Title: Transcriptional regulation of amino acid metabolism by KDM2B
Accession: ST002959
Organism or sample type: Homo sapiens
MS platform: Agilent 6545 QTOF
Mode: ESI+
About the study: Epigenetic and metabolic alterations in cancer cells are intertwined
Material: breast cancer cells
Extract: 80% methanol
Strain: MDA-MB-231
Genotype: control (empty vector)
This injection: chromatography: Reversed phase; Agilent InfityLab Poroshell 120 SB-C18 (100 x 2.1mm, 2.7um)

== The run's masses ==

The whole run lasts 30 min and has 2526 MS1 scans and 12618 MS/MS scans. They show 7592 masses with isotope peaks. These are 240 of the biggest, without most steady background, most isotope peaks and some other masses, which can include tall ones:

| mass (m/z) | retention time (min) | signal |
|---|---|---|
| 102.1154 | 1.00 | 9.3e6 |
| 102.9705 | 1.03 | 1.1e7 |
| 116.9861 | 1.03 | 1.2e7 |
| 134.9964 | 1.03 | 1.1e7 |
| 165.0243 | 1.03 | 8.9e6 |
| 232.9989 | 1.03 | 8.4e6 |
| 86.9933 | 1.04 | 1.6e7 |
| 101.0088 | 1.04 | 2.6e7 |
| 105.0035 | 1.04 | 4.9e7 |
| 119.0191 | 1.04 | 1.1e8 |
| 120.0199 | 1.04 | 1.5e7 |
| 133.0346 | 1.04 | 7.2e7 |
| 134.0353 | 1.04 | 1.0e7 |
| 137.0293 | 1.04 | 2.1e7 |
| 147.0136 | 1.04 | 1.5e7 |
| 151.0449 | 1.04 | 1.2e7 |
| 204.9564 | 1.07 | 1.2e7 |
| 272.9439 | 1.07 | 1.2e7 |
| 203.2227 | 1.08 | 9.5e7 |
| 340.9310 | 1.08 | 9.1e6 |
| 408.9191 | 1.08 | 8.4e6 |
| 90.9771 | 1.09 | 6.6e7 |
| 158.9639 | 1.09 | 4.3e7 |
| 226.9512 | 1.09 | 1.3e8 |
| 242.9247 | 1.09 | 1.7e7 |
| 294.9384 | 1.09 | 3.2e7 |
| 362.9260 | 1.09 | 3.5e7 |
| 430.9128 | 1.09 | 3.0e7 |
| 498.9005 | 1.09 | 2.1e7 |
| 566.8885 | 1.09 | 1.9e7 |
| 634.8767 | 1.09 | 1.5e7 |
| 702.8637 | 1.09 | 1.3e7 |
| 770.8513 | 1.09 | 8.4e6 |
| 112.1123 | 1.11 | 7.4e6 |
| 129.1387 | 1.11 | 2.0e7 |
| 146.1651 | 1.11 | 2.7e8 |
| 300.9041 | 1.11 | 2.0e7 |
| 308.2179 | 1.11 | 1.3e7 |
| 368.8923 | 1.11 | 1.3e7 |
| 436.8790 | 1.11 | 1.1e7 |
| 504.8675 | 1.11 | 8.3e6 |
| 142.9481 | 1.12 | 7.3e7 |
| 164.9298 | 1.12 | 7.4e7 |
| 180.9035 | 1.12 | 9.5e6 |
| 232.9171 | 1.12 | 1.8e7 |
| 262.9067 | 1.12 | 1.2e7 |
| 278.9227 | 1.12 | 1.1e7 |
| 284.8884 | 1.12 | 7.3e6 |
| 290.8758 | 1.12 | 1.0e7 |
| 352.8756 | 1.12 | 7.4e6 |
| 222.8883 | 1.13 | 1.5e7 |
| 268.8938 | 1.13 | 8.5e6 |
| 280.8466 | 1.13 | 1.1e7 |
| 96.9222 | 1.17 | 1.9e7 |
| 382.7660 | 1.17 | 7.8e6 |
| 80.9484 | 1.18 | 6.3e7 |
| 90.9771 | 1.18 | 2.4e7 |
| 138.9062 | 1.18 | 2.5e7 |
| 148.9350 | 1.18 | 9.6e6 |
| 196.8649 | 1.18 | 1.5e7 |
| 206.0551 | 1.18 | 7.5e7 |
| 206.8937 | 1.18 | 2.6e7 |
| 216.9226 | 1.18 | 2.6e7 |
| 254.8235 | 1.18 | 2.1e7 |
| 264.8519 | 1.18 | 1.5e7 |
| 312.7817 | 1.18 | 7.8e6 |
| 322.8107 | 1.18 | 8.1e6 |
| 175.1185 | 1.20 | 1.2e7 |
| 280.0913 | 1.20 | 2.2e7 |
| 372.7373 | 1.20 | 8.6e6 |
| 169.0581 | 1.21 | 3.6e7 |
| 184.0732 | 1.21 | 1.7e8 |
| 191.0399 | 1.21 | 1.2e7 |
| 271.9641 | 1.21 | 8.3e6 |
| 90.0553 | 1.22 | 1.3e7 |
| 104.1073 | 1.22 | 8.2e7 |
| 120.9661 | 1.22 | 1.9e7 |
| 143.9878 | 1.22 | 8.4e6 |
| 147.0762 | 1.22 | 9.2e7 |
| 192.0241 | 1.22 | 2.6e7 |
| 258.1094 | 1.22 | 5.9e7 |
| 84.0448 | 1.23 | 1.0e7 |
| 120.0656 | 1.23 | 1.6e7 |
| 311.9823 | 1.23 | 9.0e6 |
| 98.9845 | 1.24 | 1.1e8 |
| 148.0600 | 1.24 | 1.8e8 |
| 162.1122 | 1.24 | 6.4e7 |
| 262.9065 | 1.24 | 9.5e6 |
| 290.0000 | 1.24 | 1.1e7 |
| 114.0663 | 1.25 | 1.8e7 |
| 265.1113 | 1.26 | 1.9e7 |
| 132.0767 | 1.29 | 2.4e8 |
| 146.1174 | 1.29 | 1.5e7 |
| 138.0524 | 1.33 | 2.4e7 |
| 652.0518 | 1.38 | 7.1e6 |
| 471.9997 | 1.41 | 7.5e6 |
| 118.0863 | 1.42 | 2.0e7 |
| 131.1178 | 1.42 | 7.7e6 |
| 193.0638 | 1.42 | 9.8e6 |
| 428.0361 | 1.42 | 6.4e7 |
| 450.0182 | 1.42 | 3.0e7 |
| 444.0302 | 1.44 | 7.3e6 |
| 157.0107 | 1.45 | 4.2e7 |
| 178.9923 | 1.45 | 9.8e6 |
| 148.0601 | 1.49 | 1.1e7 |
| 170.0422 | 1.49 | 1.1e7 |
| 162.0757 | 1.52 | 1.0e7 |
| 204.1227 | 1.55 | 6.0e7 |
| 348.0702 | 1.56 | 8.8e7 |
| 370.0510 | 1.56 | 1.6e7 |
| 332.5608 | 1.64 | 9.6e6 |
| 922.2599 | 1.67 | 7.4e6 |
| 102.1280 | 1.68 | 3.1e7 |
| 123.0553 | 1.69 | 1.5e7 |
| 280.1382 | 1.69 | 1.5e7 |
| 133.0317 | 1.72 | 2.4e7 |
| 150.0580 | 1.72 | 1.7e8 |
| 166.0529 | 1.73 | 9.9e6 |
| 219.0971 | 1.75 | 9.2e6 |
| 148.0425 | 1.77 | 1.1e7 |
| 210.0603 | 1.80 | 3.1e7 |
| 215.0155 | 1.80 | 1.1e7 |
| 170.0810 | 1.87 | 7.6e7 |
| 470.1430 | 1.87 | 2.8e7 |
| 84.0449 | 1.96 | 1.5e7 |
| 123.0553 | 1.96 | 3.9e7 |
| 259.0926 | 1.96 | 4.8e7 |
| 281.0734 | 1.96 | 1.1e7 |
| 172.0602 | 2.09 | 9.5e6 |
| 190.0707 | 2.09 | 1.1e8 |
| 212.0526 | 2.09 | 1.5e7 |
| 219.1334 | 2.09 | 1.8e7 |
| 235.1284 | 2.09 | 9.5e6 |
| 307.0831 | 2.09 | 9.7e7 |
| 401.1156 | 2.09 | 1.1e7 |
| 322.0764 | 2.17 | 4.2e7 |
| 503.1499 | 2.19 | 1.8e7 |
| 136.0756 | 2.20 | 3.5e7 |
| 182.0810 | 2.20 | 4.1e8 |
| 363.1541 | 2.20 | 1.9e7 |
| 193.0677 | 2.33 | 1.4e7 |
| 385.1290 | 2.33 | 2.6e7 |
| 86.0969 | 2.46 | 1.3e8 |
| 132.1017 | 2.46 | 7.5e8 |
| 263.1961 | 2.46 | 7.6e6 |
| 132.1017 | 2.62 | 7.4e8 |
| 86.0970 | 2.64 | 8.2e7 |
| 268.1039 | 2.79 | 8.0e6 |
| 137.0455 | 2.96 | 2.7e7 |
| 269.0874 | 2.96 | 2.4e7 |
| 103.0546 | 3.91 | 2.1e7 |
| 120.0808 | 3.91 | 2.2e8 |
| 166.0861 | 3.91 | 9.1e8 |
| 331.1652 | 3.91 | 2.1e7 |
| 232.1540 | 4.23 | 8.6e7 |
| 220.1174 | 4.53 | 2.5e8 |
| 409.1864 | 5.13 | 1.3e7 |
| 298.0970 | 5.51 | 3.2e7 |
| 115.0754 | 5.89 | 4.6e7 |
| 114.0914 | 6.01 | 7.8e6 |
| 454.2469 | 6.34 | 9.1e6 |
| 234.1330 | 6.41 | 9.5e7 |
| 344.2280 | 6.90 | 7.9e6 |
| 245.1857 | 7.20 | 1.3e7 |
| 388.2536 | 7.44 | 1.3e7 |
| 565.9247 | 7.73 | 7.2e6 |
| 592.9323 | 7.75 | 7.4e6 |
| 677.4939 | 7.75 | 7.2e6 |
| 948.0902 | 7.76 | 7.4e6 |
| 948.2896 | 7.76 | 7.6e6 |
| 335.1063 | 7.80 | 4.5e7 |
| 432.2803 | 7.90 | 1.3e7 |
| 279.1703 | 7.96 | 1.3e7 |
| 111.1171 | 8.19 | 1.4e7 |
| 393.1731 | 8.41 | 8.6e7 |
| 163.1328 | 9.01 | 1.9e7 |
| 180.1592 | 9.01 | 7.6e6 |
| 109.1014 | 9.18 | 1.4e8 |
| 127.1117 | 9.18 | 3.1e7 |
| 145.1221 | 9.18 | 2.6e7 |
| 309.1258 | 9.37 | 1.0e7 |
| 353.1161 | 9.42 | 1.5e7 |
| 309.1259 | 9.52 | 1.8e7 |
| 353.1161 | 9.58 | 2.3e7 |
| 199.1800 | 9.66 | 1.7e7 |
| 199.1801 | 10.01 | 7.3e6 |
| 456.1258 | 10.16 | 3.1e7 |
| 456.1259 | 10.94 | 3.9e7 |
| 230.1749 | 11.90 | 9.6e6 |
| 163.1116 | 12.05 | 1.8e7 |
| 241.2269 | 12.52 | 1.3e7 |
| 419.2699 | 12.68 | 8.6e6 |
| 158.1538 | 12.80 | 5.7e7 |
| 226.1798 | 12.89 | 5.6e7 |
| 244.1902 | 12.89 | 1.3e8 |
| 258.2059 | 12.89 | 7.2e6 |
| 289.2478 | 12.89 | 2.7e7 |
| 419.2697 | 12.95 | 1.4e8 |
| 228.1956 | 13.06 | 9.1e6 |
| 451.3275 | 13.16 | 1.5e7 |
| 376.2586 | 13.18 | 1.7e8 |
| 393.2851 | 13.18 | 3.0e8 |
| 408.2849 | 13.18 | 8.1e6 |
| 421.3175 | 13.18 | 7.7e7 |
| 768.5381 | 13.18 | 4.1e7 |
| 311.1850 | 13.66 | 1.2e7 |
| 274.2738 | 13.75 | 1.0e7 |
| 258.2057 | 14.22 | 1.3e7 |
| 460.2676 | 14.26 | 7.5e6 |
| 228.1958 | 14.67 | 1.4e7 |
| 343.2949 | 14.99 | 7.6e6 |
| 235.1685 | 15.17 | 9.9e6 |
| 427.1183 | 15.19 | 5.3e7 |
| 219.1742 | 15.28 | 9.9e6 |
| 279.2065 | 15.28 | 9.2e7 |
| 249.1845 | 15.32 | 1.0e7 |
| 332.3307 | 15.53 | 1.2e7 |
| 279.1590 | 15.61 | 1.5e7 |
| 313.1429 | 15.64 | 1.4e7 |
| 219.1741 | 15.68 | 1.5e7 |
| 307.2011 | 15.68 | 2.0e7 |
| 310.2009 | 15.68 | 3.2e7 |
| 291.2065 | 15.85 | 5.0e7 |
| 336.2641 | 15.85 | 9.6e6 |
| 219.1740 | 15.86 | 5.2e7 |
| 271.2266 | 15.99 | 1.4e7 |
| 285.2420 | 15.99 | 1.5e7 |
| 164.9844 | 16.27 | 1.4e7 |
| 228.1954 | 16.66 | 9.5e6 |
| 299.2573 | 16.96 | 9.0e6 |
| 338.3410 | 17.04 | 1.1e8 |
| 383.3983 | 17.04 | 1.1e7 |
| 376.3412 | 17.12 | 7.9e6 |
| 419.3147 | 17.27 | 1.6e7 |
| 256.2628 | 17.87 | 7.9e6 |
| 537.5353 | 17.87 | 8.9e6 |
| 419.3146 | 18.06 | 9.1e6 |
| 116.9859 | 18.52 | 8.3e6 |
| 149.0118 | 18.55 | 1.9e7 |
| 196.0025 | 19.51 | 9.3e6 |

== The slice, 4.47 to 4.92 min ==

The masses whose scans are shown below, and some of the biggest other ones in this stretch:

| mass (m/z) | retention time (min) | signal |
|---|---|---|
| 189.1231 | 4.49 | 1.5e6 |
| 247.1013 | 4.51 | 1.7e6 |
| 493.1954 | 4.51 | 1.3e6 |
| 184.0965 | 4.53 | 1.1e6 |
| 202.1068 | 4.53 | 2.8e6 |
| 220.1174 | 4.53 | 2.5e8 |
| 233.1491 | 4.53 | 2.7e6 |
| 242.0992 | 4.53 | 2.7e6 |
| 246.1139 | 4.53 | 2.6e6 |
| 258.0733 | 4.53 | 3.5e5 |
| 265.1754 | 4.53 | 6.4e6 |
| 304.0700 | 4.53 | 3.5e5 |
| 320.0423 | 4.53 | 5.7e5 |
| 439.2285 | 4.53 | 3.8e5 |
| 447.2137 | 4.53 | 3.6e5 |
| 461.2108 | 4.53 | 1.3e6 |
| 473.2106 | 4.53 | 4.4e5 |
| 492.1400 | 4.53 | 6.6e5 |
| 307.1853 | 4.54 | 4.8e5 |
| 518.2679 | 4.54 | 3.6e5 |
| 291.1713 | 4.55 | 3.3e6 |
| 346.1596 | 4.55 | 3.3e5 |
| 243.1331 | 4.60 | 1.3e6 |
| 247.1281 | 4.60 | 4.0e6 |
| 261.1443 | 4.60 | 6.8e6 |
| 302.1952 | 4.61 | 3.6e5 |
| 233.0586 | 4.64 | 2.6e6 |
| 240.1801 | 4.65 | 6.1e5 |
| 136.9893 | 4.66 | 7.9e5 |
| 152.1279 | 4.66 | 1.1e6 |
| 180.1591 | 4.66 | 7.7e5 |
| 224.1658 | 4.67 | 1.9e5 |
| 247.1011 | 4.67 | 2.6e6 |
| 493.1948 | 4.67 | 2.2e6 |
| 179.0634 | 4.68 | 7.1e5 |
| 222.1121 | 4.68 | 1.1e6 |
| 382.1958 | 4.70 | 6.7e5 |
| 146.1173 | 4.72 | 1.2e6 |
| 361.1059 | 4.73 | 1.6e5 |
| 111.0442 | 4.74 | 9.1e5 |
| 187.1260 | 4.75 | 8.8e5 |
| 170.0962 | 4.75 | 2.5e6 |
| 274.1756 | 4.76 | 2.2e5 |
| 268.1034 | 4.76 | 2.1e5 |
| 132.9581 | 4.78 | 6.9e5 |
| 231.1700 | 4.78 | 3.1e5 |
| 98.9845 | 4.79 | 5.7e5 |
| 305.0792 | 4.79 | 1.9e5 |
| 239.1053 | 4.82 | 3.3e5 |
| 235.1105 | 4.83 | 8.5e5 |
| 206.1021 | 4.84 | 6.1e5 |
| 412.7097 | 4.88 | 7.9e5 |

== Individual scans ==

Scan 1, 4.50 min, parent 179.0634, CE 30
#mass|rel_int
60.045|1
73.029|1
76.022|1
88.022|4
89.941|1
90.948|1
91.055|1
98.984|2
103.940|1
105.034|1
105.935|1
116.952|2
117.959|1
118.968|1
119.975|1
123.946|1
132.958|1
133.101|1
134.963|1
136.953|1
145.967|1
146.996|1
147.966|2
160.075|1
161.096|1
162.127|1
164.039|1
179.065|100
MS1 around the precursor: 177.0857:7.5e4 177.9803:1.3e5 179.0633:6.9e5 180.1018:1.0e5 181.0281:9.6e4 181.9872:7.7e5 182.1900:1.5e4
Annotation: Reads as inorganic or metal-containing ion. A better scan would help confirm this.

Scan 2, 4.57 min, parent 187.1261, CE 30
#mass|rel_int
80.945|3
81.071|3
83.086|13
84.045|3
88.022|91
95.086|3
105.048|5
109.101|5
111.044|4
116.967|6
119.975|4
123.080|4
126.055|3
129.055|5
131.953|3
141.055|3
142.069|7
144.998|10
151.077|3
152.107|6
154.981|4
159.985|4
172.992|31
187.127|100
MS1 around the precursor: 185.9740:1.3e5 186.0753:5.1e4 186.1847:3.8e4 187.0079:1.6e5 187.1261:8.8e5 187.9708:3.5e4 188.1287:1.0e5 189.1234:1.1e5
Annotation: Ion C9H19N2S+, likely [M+H]+ of C9H18N2S; structure open.
Annotated peaks:
83.086 C6H11+ (loss of C3H8N2S)
88.022 C3H6NS+ (loss of C6H13N)
105.048 C3H9N2S+ (loss of C6H10)
109.101 C8H13+ (loss of CH6N2S)
142.069 C7H12NS+ (loss of C2H7N)
187.127 precursor
Chance of each structure for C9H18N2S [M+H]+:
3-cyclohexyl-1,1-dimethylthiourea, CN(C)C(=S)NC1CCCCC1: 0.35
none of these: 0.65

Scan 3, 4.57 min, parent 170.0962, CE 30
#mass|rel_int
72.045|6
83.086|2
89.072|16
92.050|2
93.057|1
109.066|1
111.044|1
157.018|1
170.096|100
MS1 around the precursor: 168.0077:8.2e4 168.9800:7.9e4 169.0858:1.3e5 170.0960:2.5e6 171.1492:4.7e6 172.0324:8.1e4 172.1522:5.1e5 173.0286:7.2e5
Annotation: Ion formula C12H12N+; adduct and structure open.

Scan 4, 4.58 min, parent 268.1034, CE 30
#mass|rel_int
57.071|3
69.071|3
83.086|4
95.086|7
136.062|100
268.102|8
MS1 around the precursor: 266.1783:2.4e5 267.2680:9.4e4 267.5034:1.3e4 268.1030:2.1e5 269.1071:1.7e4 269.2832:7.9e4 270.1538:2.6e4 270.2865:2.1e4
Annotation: [M+H]+ of C10H13N5O4; probably Adenosine, Nc1ncnc2c1ncn2C1OC(CO)C(O)C1O or a near isomer. Class: Purine nucleosides.
Annotated peaks:
83.086 C6H11+ (loss of C4H3N5O4)
95.086 C7H11+ (loss of C3H3N5O4)
136.062 C5H6N5+ (loss of C5H8O4)
268.102 precursor
Chance of each structure for C10H13N5O4 [M+H]+:
Adenosine, Nc1ncnc2c1ncn2C1OC(CO)C(O)C1O: 0.40
none of these: 0.60

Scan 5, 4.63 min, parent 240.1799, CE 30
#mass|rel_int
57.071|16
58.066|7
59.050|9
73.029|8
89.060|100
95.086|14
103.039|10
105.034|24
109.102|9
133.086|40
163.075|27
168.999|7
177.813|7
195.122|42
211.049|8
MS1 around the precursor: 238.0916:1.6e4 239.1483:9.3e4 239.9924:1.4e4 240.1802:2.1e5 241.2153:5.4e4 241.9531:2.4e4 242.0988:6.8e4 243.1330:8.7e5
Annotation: Ion C10H26NO5+, likely [M+NH4]+ of C10H22O5; structure open. Class: Organooxygen compounds.
Annotated peaks:
57.071 C4H9+
59.050 C3H7O+
73.029 C3H5O2+
89.060 C4H9O2+
95.086 C7H11+
103.039 C4H7O3+
109.102 C8H13+
Chance of each structure for C10H22O5 [M+NH4]+:
3,6,9,12-Tetraoxatetradecan-1-ol, CCOCCOCCOCCOCCO: 0.16
none of these: 0.84

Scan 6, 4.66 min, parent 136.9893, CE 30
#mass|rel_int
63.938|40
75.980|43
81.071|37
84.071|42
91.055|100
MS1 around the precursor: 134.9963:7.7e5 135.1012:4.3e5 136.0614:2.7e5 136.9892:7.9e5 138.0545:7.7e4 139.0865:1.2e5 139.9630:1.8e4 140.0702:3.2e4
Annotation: Reads as iron adduct ion (FeC2H9O3+). A better scan would help confirm this.

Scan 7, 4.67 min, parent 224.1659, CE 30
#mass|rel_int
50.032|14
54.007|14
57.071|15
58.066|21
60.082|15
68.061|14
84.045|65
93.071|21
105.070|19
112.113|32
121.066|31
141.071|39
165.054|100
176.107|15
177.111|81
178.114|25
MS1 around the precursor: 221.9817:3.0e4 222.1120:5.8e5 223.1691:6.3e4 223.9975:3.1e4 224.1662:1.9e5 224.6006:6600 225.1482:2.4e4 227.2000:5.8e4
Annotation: Fragments with one fitting formula: 121.066 C8H9O+, 112.113 C7H14N+, 105.070 C8H9+, 93.071 C7H9+. Formula: undetermined. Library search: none.

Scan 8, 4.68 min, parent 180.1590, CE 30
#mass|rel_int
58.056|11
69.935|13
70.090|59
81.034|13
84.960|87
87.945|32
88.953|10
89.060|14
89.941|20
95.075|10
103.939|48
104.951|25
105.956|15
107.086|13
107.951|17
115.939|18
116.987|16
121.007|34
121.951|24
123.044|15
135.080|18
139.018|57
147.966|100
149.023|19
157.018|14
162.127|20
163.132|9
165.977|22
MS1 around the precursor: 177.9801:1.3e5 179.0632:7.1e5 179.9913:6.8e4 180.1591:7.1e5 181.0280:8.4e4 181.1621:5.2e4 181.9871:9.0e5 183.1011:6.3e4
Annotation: Formula: undetermined. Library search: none.

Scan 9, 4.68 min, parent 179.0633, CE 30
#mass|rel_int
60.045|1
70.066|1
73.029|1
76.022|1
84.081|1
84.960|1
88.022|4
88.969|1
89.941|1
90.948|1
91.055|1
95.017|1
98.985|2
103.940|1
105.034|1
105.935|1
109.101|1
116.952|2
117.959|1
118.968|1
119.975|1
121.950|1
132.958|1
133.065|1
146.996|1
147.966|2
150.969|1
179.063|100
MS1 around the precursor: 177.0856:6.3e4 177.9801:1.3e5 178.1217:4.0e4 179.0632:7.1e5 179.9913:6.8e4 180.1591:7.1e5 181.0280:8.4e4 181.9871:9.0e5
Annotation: Reads as inorganic or metal-containing ion. A better scan would help confirm this.

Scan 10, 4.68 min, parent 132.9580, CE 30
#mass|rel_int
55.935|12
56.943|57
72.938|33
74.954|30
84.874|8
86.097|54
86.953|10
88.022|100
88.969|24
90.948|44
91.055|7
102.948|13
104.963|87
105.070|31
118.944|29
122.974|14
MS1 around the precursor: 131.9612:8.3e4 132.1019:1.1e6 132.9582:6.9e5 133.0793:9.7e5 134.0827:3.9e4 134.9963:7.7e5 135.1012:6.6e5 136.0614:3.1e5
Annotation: Reads as inorganic or metal-containing ion. The spectrum may be mixed.

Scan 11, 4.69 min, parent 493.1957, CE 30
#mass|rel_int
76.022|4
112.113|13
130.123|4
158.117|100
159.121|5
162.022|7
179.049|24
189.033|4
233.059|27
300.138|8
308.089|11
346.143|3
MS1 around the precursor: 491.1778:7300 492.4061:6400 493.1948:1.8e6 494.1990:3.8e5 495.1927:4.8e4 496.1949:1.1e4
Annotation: Tentative composition C19H33N4O9S+.
Annotated peaks:
76.022 C2H6NS+
112.113 C7H14N+

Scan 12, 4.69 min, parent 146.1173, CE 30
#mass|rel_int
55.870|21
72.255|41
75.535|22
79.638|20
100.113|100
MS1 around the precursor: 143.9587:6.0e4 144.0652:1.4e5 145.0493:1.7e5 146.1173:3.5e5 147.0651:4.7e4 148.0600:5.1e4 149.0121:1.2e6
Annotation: Ion formula C7H16NO2+; adduct and structure open. A better scan would help confirm this. Some main peaks are unassigned, so the spectrum may be mixed.

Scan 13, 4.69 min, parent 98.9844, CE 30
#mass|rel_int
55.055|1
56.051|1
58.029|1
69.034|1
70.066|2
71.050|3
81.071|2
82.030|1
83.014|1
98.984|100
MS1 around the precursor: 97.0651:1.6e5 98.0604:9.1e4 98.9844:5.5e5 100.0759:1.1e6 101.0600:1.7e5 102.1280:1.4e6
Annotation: Formula: undetermined. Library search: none.

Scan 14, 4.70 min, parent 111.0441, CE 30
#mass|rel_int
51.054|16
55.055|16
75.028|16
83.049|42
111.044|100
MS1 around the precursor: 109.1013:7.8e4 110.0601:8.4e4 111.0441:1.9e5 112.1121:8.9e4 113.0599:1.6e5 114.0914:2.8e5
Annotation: Tentative composition C6H7O2+.
Annotated peaks:
55.055 C4H7+ (loss of C2O2)
83.049 C5H7O+ (loss of CO)
111.044 precursor
Chance of each structure for C6H6O2 [M+H]+:
2-ethylidenefuran-3-one, CC=C1OC=CC1=O: 0.14
4-methyl-2-methylidenefuran-3-one, C=C1OC=C(C)C1=O: 0.05
none of these: 0.81

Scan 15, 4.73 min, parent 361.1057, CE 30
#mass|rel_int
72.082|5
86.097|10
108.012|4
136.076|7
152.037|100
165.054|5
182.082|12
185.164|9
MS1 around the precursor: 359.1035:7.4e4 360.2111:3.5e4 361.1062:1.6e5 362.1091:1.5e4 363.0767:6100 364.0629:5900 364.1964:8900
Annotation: Fragments with one fitting formula: 136.076 C8H10NO+, 86.097 C5H12N+. Formula: undetermined. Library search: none.

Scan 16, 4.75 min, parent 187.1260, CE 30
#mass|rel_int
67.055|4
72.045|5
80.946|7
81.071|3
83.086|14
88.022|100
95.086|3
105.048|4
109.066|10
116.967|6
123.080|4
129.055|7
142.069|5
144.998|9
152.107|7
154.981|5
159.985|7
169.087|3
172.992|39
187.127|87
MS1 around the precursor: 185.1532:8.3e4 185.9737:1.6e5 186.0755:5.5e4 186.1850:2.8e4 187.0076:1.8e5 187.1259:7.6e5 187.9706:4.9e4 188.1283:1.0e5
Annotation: Ion C9H19N2S+, likely [M+H]+ of C9H18N2S; structure open.
Annotated peaks:
83.086 C6H11+ (loss of C3H8N2S)
88.022 C3H6NS+ (loss of C6H13N)
105.048 C3H9N2S+ (loss of C6H10)
142.069 C7H12NS+ (loss of C2H7N)
187.127 precursor
Chance of each structure for C9H18N2S [M+H]+:
3-cyclohexyl-1,1-dimethylthiourea, CN(C)C(=S)NC1CCCCC1: 0.34
none of these: 0.66

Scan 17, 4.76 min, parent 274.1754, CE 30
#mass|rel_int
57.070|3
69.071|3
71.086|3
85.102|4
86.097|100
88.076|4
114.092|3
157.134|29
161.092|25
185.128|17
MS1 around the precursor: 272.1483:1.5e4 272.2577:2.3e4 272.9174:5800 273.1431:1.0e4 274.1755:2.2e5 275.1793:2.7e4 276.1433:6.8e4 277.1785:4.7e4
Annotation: Ion C12H24N3O4+, likely [M+H]+ of C12H23N3O4; structure open. Class: Polypeptides.
Annotated peaks:
86.097 C5H12N+ (loss of C7H12N2O4)
157.134 C8H17N2O+ (loss of C4H7NO3)
161.092 C6H13N2O3+ (loss of C6H11NO)
185.128 C9H17N2O2+ (loss of C3H7NO2)
Chance of each structure for C12H23N3O4 [M+H]+:
Ile-Ala-Ala, CCC(C)C(N)C(=O)NC(C)C(=O)NC(C)C(=O)O: 0.13
Leu-Ala-Ala, CC(C)CC(N)C(=O)NC(C)C(=O)NC(C)C(=O)O: 0.07
Ala-Ile-Ala, CCC(C)C(NC(=O)C(C)N)C(=O)NC(C)C(=O)O: 0.05
Ala-Leu-Ala, CC(C)CC(NC(=O)C(C)N)C(=O)NC(C)C(=O)O: 0.03
none of these: 0.72

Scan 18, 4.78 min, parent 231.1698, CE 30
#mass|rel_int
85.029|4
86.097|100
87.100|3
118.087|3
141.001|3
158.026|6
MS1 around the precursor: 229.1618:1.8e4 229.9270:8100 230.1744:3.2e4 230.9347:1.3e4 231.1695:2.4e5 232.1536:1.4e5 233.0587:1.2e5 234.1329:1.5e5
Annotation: Tentatively H-Ile-Val-OH, CCC(C)C(N)C(=O)NC(C(=O)O)C(C)C or a related isomer (C11H22N2O3, [M+H]+). Class: Carboxylic acids and derivatives.
Annotated peaks:
85.029 C4H5O2+ (loss of C7H18N2O)
86.097 C5H12N+ (loss of C6H11NO3)

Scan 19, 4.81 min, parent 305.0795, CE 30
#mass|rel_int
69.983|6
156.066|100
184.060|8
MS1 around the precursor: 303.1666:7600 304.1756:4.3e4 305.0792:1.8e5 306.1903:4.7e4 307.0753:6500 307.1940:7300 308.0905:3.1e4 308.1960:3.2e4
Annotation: Ion C11H17N2O6S+, likely [M+H]+ of C11H16N2O6S; structure open. Class: Carboxylic acids and derivatives.
Annotated peaks:
156.066 C7H10NO3+ (loss of C4H7NO3S)
184.060 C8H10NO4+ (loss of C3H7NO2S)

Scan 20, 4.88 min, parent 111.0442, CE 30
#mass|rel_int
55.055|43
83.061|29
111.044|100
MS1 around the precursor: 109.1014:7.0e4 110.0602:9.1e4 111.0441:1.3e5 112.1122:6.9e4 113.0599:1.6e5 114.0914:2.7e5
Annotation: Ion C6H7O2+, likely [M+H]+ of C6H6O2; structure open. A better scan would help confirm this.
Annotated peaks:
55.055 C4H7+ (loss of C2O2)
111.044 precursor
Chance of each structure for C6H6O2 [M+H]+:
Hydroquinone, Oc1ccc(O)cc1: 0.05
Resorcinol, Oc1cccc(O)c1: 0.05
Catechol, Oc1ccccc1O: 0.04
methyl (E)-pent-2-en-4-ynoate, C#CC=CC(=O)OC: 0.04
none of these: 0.82

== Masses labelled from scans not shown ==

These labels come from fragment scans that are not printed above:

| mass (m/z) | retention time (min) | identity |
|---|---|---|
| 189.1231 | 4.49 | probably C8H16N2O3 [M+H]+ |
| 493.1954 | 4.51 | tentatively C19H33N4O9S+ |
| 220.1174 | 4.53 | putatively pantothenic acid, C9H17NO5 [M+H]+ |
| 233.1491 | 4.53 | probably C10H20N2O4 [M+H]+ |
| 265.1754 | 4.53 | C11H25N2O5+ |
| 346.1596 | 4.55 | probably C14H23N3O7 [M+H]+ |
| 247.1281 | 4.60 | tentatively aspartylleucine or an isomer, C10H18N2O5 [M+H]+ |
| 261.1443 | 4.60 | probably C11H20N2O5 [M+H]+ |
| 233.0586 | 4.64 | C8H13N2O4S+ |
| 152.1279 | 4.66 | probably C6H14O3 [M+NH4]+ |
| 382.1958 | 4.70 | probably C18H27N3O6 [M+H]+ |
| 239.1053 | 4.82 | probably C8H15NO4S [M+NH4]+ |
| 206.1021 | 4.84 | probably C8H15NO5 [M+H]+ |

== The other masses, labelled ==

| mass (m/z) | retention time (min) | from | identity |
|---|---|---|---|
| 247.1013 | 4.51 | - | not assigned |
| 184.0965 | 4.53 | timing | probably [M+H-2H2O]+ of the molecule that gives 220.1174 (putatively pantothenic acid) |
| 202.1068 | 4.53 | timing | probably [M+H-H2O]+ of the molecule that gives 220.1174 (putatively pantothenic acid) |
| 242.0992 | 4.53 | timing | probably [M+Na]+ of the molecule that gives 220.1174 (putatively pantothenic acid) |
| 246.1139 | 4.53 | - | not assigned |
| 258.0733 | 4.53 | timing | probably [M+K]+ of the molecule that gives 220.1174 (putatively pantothenic acid) |
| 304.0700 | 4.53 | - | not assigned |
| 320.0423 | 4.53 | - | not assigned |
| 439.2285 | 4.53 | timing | probably [2M+H]+ of the molecule that gives 220.1174 (putatively pantothenic acid) |
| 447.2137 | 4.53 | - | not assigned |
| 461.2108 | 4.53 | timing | probably [2M+Na]+ of the molecule that gives 220.1174 (putatively pantothenic acid) |
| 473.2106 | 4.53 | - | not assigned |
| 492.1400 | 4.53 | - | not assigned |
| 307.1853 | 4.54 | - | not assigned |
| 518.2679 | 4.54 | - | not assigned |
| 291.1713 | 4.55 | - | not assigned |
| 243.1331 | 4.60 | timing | probably [M+H-H2O]+ of the molecule that gives 261.1443 (C11H20N2O5) |
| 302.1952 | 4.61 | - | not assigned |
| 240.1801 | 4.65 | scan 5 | probably C10H22O5 [M+NH4]+ |
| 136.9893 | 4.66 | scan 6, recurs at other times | probably an iron adduct ion (perhaps background, or a peak's tail) |
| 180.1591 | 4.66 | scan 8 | not assigned |
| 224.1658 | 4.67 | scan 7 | not assigned |
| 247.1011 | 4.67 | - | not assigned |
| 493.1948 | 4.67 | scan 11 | tentatively C19H33N4O9S+ |
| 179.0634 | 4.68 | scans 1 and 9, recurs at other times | probably an inorganic or metal-containing ion (perhaps background, or a peak's tail) |
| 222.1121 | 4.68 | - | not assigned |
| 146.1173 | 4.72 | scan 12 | probably C7H16NO2+ (the spectrum may be mixed) |
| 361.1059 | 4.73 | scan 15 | not assigned |
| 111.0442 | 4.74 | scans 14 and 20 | probably C6H6O2 [M+H]+ |
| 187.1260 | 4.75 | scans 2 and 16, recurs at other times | probably C9H18N2S [M+H]+ (perhaps background, or a peak's tail) |
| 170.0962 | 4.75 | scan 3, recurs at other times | probably C12H12N+ (perhaps background, or a peak's tail) |
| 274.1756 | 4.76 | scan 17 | probably C12H23N3O4 [M+H]+ |
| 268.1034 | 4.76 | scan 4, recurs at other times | likely Adenosine or an isomer, C10H13N5O4 [M+H]+ (perhaps background, or a peak's tail) |
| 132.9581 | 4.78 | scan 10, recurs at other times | probably an inorganic or metal-containing ion (perhaps background, or a peak's tail) |
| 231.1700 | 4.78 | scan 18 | tentatively H-Ile-Val-OH or an isomer, C11H22N2O3 [M+H]+ |
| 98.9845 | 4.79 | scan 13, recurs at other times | not assigned (perhaps background, or a peak's tail) |
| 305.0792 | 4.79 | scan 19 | probably C11H16N2O6S [M+H]+ |
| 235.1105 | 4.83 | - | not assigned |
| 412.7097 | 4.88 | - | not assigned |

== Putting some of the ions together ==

- At 4.53 min, 7 masses probably come from one molecule, putatively pantothenic acid (C9H17NO5): 220.1174 [M+H]+, 242.0992 [M+Na]+, 258.0733 [M+K]+, 202.1068 [M+H-H2O]+, 184.0965 [M+H-2H2O]+, 439.2285 [2M+H]+ and 461.2108 [2M+Na]+.
- At 4.60 min, 2 masses probably come from one molecule, C11H20N2O5: 261.1443 [M+H]+ and 243.1331 [M+H-H2O]+.